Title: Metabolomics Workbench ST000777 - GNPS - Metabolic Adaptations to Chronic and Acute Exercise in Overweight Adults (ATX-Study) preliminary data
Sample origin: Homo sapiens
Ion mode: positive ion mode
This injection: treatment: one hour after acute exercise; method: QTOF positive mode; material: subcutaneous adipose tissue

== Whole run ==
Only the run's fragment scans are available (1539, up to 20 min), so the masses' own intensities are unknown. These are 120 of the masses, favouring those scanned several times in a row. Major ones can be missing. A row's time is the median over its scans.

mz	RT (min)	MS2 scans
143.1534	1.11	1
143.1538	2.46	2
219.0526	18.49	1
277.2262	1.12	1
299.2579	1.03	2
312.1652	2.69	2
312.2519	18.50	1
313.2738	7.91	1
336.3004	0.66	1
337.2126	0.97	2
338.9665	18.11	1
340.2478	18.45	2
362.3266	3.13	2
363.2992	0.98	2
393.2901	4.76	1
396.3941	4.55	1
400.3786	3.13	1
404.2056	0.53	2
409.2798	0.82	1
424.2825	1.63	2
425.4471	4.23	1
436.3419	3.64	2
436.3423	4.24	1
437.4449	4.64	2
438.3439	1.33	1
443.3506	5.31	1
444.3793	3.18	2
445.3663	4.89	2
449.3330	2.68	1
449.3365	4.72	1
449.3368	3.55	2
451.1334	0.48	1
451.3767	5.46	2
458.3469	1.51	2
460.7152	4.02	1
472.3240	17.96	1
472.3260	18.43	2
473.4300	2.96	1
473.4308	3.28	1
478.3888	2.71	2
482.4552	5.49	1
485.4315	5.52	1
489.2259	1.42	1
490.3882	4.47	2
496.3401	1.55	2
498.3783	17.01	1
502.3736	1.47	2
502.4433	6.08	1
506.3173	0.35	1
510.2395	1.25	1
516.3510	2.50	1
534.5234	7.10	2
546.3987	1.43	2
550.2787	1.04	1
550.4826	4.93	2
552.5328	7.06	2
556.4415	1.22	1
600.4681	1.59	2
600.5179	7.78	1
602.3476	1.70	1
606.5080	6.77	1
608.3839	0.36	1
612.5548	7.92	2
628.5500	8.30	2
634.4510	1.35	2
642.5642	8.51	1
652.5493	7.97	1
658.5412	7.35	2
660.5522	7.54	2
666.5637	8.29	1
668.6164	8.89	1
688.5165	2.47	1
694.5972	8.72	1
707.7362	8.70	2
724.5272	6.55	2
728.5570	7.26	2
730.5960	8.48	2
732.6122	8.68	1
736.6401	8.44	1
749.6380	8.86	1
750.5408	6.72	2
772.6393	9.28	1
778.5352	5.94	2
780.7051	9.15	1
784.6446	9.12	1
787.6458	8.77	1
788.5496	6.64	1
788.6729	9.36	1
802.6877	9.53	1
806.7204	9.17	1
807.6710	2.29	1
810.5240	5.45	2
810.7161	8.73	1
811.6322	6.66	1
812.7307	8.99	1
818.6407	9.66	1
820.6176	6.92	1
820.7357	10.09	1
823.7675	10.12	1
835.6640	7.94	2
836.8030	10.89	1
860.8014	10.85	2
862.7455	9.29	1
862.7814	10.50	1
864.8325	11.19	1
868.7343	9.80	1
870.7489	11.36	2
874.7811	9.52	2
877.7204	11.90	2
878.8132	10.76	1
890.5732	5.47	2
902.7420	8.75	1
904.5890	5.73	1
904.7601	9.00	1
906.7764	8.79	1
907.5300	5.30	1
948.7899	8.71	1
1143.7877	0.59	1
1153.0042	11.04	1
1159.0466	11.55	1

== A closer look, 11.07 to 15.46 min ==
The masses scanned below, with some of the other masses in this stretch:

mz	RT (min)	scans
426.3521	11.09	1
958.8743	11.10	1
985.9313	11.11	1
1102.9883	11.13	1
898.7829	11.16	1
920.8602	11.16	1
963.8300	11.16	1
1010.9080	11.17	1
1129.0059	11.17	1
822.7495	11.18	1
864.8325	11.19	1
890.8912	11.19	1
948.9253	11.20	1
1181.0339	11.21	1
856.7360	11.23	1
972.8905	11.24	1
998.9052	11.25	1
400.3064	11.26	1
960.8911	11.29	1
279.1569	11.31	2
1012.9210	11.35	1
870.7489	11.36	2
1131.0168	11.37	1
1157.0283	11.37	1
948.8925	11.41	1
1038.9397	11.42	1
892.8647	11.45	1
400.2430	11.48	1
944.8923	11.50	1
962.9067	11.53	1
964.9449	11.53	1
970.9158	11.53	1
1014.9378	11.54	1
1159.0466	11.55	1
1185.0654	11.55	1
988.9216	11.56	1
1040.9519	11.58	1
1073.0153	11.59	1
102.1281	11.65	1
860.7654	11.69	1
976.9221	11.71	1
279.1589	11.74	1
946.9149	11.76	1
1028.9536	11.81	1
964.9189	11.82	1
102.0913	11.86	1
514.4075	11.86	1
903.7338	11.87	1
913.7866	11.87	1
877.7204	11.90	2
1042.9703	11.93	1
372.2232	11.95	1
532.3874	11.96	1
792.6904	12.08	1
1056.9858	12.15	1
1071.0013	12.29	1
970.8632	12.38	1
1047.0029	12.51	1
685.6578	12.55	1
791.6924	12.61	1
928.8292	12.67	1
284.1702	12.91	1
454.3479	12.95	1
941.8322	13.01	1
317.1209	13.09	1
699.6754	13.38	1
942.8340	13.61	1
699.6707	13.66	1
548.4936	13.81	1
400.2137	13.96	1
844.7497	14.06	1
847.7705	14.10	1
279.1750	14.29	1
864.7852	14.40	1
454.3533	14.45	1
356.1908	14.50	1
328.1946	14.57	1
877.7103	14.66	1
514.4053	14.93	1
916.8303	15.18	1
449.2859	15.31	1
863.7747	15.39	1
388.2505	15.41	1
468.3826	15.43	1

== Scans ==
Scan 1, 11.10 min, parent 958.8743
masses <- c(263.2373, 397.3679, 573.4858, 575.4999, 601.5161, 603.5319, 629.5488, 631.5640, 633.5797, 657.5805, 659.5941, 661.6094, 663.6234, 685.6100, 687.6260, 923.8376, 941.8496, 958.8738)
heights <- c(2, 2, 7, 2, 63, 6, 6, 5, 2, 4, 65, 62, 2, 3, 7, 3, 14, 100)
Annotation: Lipid: TG 58:3 (C61H112O6, [M+NH4]+).
Peak assignments: 958.8738 C61H116NO6+ (precursor) | 941.8496 C61H113O6+ | 687.6260 C45H83O4+ | 685.6100 C45H81O4+ | 657.5805 C43H77O4+ | 631.5640 C41H75O4+ | 629.5488 C41H73O4+ | 603.5319 C39H71O4+ | 573.4858 C37H65O4+

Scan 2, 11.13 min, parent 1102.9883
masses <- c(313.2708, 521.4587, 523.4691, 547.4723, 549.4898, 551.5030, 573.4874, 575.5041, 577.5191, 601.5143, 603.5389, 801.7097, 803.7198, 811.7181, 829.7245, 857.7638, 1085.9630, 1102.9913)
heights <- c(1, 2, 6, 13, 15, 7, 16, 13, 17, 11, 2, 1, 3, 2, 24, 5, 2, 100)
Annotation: Ion formula probably C69H132NO8+.

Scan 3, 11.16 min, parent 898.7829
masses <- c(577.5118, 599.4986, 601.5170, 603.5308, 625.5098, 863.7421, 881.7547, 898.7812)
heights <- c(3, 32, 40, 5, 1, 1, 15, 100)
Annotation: Ion formula C57H104NO6+; adduct and structure open. A better scan would help confirm this.

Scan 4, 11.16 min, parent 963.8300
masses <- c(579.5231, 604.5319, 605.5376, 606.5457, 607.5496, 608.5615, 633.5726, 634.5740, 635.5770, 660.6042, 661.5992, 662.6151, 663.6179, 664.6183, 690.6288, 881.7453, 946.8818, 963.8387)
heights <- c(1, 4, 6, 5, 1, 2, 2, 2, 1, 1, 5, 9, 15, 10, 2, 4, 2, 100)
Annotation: Elutes with scan 1, and the two masses fit one molecule, C61H112O6, as [M+NH4]+ there and [M+Na]+ here. The ion is then C61H112NaO6+.

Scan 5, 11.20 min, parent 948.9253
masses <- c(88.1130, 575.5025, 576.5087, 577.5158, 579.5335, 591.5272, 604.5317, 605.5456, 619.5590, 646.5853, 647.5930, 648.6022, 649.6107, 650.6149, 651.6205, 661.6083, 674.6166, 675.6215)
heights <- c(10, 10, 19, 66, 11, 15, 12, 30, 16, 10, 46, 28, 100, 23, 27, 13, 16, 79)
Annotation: Ion formula probably C61H122NO5+. The call may need more than this one scan.

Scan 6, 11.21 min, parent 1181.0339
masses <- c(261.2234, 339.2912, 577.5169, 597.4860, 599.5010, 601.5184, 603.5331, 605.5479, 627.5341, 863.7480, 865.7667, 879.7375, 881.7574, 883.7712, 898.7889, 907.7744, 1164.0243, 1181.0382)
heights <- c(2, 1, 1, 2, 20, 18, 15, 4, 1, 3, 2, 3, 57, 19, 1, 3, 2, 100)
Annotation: Ion formula probably C75H138NO8+. (p = 0.65). Likely class: Glycerolipids.
Peak assignments: 1181.0382 C75H138NO8+ (precursor) | 907.7744 C59H103O6+ | 883.7712 C57H103O6+ | 881.7574 C57H101O6+ | 863.7480 C57H99O5+

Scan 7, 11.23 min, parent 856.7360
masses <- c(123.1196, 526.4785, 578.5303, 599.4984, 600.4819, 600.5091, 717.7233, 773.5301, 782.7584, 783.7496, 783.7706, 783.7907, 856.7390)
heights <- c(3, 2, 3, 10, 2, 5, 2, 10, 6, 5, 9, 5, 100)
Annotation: Ion formula C54H98NO6+; adduct and structure open.

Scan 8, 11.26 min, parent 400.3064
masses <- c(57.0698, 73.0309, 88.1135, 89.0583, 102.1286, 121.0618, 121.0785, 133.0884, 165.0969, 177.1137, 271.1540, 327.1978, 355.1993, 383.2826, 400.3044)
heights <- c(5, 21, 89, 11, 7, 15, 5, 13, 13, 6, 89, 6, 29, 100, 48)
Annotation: Mass differences fit NH3 to 383.2826. By mass alone: 102.1286 C6H16N+, 57.0698 C4H9+. No formula scored well. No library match.

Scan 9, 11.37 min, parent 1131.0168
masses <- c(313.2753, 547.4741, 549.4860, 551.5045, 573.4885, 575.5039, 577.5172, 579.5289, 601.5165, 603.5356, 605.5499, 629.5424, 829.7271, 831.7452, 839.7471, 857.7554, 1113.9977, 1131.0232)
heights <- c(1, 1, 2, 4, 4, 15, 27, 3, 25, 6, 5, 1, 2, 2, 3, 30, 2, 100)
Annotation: C71H136NO8+; most likely C71H132O8 as [M+NH4]+. No structure assigned.

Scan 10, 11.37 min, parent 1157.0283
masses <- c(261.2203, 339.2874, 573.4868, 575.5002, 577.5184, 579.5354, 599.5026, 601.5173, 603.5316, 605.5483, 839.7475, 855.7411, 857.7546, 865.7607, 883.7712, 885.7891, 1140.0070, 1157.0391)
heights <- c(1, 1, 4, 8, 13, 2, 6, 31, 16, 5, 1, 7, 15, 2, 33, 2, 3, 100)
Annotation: Ion formula probably C73H136NO8+. What was isolated is the M+2 isotope of that ion.

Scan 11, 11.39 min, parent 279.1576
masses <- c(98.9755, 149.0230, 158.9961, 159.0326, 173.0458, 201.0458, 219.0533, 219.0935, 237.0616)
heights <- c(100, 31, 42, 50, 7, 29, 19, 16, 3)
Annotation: Probably not a sample metabolite as such: calcium adduct ion, CaC10H27N2O4+. (p = 0.73)

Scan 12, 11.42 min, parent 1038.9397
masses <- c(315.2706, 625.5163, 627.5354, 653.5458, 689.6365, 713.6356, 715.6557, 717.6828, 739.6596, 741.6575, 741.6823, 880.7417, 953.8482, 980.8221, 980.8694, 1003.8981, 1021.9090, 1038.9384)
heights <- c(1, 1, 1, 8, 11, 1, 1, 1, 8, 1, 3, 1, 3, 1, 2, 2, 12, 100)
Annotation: Ion formula C67H124NO6+; adduct and structure open.

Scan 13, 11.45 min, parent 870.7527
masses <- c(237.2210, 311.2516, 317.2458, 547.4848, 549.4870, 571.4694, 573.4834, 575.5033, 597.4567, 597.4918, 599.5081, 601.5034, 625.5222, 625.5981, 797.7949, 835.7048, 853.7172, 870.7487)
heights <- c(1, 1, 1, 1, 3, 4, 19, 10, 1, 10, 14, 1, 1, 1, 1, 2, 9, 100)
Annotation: Ion formula probably C53H101NNaO6+. This ion alone may not settle the call. (p = 0.85).
Peak assignments: 870.7487 C53H101NNaO6+ (precursor) | 573.4834 C35H66NaO4+ | 571.4694 C35H64NaO4+ | 317.2458 C19H34NaO2+ | 237.2210 C16H29O+

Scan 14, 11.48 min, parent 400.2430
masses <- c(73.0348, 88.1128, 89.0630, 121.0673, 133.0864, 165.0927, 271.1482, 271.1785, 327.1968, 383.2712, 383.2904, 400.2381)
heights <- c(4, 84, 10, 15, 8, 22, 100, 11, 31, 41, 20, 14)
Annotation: By mass alone: 133.0864 C6H13O3+, 88.1128 C5H14N+. No formula scored well. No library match.

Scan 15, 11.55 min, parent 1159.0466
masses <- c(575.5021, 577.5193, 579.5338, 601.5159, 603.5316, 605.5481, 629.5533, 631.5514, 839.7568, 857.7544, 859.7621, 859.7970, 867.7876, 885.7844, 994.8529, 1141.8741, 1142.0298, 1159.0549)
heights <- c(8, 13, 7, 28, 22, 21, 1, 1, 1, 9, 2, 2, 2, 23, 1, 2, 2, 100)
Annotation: Ion formula C73H140NO8+; adduct and structure open.

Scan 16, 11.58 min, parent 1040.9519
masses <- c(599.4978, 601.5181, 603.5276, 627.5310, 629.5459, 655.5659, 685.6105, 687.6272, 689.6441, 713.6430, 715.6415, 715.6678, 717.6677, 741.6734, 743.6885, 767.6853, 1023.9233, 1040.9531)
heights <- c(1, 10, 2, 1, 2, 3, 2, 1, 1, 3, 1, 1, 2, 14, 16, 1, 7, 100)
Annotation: Ion formula probably C67H126NO6+.
Peak assignments: 1040.9531 C67H126NO6+ (precursor) | 743.6885 C49H91O4+ | 741.6734 C49H89O4+ | 713.6430 C47H85O4+ | 689.6441 C45H85O4+ | 687.6272 C45H83O4+ | 685.6105 C45H81O4+ | 655.5659 C43H75O4+ | 601.5181 C39H69O4+

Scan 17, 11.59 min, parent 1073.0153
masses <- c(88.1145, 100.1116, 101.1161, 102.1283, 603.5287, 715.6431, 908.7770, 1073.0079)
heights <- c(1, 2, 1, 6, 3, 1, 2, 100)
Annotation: By mass alone: 102.1283 C6H16N+, 100.1116 C6H14N+. No formula scored well. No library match.

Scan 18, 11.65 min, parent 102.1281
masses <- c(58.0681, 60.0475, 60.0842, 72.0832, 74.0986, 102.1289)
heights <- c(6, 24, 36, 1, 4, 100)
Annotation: Ion formula probably C6H16N+.

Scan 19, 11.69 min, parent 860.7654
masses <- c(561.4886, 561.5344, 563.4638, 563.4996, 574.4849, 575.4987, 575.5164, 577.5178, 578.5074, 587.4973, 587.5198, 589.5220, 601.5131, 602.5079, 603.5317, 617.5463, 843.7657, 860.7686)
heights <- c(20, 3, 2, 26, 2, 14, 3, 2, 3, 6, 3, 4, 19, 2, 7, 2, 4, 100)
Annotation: Ion formula probably C52H103NNaO6+. This ion alone may not settle the call.

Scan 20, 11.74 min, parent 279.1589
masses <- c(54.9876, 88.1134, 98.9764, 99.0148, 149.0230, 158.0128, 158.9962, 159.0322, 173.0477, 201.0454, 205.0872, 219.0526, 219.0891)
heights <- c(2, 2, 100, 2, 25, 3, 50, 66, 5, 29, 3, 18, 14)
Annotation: Probably not a sample metabolite as such: calcium adduct ion, CaC10H27N2O4+. (p = 0.73)

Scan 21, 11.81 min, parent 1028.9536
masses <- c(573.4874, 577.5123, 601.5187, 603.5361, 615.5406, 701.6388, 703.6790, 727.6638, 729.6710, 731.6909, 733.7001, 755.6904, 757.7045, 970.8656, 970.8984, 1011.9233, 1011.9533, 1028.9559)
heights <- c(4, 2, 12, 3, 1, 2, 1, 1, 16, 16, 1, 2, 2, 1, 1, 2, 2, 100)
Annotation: Ion formula C66H126NO6+; adduct and structure open. (p = 0.99).
Peak assignments: 1028.9559 C66H126NO6+ (precursor) | 757.7045 C50H93O4+ | 755.6904 C50H91O4+ | 731.6909 C48H91O4+ | 727.6638 C48H87O4+ | 603.5361 C39H71O4+ | 601.5187 C39H69O4+ | 573.4874 C37H65O4+

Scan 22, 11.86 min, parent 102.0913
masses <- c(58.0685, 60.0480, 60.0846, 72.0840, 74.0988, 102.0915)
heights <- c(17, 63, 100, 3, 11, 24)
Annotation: Ion formula probably C5H12NO+.

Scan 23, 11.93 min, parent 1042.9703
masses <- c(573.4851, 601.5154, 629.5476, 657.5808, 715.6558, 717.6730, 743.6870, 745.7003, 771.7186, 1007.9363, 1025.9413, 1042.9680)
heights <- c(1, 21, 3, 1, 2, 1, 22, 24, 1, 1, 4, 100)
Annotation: Ion formula C67H128NO6+; adduct and structure open. A better scan would help confirm this.

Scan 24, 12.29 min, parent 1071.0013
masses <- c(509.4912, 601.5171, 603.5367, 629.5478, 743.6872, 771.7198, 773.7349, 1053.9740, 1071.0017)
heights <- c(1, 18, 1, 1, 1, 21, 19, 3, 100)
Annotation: C69H132NO6+; most likely C69H128O6 as [M+NH4]+. No structure assigned. (p = 0.90).
Peak assignments: 1071.0017 C69H132NO6+ (precursor) | 1053.9740 C69H129O6+ | 773.7349 C51H97O4+ | 771.7198 C51H95O4+ | 601.5171 C39H69O4+

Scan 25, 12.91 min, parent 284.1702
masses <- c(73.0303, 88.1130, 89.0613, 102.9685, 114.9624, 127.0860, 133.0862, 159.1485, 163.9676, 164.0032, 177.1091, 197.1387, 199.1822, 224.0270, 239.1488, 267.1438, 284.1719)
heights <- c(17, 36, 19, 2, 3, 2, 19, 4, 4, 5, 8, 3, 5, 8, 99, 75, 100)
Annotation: Mass differences fit NH3 to 267.1438, CH3NO to 239.1488. By mass alone: 133.0862 C6H13O3+. Possible markers: 133.0862 (polyethylene glycol unit). No formula scored well. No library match.

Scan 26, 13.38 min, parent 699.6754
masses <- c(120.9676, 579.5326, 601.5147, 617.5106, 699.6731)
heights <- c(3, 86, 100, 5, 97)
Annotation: Reads as inorganic or metal-containing ion. (p = 0.80)

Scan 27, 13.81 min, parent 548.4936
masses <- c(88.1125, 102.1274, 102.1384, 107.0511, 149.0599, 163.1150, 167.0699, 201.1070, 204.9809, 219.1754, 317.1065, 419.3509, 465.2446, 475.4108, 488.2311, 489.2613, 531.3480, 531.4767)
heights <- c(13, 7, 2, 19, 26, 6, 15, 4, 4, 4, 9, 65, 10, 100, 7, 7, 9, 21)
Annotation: By mass alone: 102.1274 C6H16N+, 88.1125 C5H14N+. No formula scored well. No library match.

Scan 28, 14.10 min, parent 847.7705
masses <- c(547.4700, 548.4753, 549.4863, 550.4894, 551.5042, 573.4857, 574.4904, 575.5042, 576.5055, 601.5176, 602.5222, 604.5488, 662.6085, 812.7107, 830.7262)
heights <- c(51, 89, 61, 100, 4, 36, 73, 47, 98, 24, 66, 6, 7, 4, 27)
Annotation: Ion formula probably C54H103O6+.

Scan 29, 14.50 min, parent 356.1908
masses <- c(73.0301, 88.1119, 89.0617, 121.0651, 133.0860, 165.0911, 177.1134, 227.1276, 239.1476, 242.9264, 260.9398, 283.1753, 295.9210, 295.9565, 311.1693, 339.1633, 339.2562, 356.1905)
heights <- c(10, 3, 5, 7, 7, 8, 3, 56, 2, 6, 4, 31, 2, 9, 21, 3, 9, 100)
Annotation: Ranked ion formulas (unconfirmed): C14H30NO9+, score 0.57. If C14H30NO9+: assigned ions: 311.1693 C13H27O8+, 283.1753 C12H27O7+, 227.1276 C12H19O4+, 165.0911 C10H13O2+, 133.0860 C6H13O3+, 121.0651 C8H9O+. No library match.

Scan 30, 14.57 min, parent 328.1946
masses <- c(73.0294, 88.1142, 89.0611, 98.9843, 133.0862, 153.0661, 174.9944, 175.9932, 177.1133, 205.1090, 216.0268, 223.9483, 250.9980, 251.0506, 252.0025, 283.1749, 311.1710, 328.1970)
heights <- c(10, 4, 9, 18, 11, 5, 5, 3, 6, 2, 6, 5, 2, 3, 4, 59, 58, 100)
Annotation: Mass differences fit CH3NO to 283.1749. By mass alone: 133.0862 C6H13O3+. Possible markers: 133.0862 (polyethylene glycol unit). No formula scored well. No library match.

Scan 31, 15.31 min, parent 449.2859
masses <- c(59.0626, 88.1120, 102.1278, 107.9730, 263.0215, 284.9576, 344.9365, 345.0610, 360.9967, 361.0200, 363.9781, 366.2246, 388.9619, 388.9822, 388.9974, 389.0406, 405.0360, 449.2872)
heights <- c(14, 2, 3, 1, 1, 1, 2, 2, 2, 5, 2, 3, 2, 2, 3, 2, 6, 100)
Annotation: By mass alone: 102.1278 C6H16N+, 88.1120 C5H14N+. No formula scored well. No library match.

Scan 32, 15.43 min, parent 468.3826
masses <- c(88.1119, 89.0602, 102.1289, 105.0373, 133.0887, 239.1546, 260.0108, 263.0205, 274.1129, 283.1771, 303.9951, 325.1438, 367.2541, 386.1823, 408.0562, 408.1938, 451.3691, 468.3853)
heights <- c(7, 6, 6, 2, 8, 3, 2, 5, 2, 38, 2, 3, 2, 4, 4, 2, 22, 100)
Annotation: By mass alone: 89.0602 C4H9O2+, 88.1119 C5H14N+. Possible markers: 89.0602 (polyethylene glycol unit). No formula scored well. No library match.

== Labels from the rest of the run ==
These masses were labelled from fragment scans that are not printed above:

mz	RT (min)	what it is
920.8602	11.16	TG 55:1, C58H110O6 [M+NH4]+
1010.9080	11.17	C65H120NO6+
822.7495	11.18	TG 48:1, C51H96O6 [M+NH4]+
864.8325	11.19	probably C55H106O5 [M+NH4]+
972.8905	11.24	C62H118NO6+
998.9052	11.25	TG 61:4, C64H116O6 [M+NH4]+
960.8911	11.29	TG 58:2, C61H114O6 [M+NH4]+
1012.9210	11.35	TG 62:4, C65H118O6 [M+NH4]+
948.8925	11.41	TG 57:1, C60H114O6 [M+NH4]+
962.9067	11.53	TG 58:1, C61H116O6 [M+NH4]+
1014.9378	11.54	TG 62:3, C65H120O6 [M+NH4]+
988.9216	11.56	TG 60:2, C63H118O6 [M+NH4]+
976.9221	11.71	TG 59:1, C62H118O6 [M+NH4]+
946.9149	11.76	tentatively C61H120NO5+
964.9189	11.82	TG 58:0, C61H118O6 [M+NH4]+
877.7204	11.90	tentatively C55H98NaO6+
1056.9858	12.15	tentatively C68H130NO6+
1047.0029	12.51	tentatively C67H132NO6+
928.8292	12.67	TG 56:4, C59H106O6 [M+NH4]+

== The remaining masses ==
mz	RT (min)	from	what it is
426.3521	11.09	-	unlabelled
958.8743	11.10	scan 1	TG 58:3, C61H112O6 [M+NH4]+
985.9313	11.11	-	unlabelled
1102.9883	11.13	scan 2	tentatively C69H132NO8+
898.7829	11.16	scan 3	probably C57H104NO6+
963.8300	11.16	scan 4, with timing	probably [M+Na]+ of the molecule that gives 958.8743 (TG 58:3)
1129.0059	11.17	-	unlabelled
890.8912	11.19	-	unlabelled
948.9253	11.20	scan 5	tentatively C61H122NO5+
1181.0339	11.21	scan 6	tentatively C75H138NO8+
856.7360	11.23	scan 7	probably C54H98NO6+
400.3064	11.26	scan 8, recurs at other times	unlabelled (perhaps background, or a peak's tail)
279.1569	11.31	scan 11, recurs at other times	probably a calcium adduct ion (perhaps background, or a peak's tail)
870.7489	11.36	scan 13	tentatively C53H101NNaO6+
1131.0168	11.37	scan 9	probably C71H132O8 [M+NH4]+
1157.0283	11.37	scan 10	perhaps an isotope peak of C73H136NO8+
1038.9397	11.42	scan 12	probably C67H124NO6+
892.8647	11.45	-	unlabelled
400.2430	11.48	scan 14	unlabelled
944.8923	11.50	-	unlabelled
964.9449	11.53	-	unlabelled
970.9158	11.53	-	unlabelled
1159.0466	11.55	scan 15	probably C73H140NO8+
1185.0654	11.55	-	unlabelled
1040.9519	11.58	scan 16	tentatively C67H126NO6+
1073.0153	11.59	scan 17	unlabelled
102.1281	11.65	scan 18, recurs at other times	tentatively C6H16N+ (perhaps background, or a peak's tail)
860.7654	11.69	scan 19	tentatively C52H103NNaO6+
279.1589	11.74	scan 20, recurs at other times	probably a calcium adduct ion (perhaps background, or a peak's tail)
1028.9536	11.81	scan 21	C66H126NO6+
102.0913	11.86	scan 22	tentatively C5H12NO+
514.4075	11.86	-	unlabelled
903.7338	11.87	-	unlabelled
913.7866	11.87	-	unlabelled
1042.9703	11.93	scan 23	probably C67H128NO6+
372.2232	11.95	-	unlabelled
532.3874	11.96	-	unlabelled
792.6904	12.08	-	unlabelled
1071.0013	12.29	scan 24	probably C69H128O6 [M+NH4]+
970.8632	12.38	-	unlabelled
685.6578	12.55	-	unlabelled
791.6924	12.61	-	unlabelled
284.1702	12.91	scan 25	unlabelled
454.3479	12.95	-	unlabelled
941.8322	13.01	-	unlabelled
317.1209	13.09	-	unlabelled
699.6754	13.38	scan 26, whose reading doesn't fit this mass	unlabelled
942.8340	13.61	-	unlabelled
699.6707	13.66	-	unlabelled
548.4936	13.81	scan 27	unlabelled
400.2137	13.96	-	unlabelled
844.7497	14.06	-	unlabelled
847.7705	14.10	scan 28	tentatively C54H103O6+
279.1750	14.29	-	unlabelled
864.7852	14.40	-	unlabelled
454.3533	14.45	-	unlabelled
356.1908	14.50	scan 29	unlabelled
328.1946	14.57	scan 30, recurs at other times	unlabelled (perhaps background, or a peak's tail)
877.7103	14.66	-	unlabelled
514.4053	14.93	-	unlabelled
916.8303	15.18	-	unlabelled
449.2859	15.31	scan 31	unlabelled
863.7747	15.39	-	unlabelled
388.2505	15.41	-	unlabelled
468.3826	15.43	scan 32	unlabelled

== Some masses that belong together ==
- At 11.10 min, 2 masses probably come from one molecule, TG 58:3 (C61H112O6): 958.8743 [M+NH4]+ and 963.8300 [M+Na]+.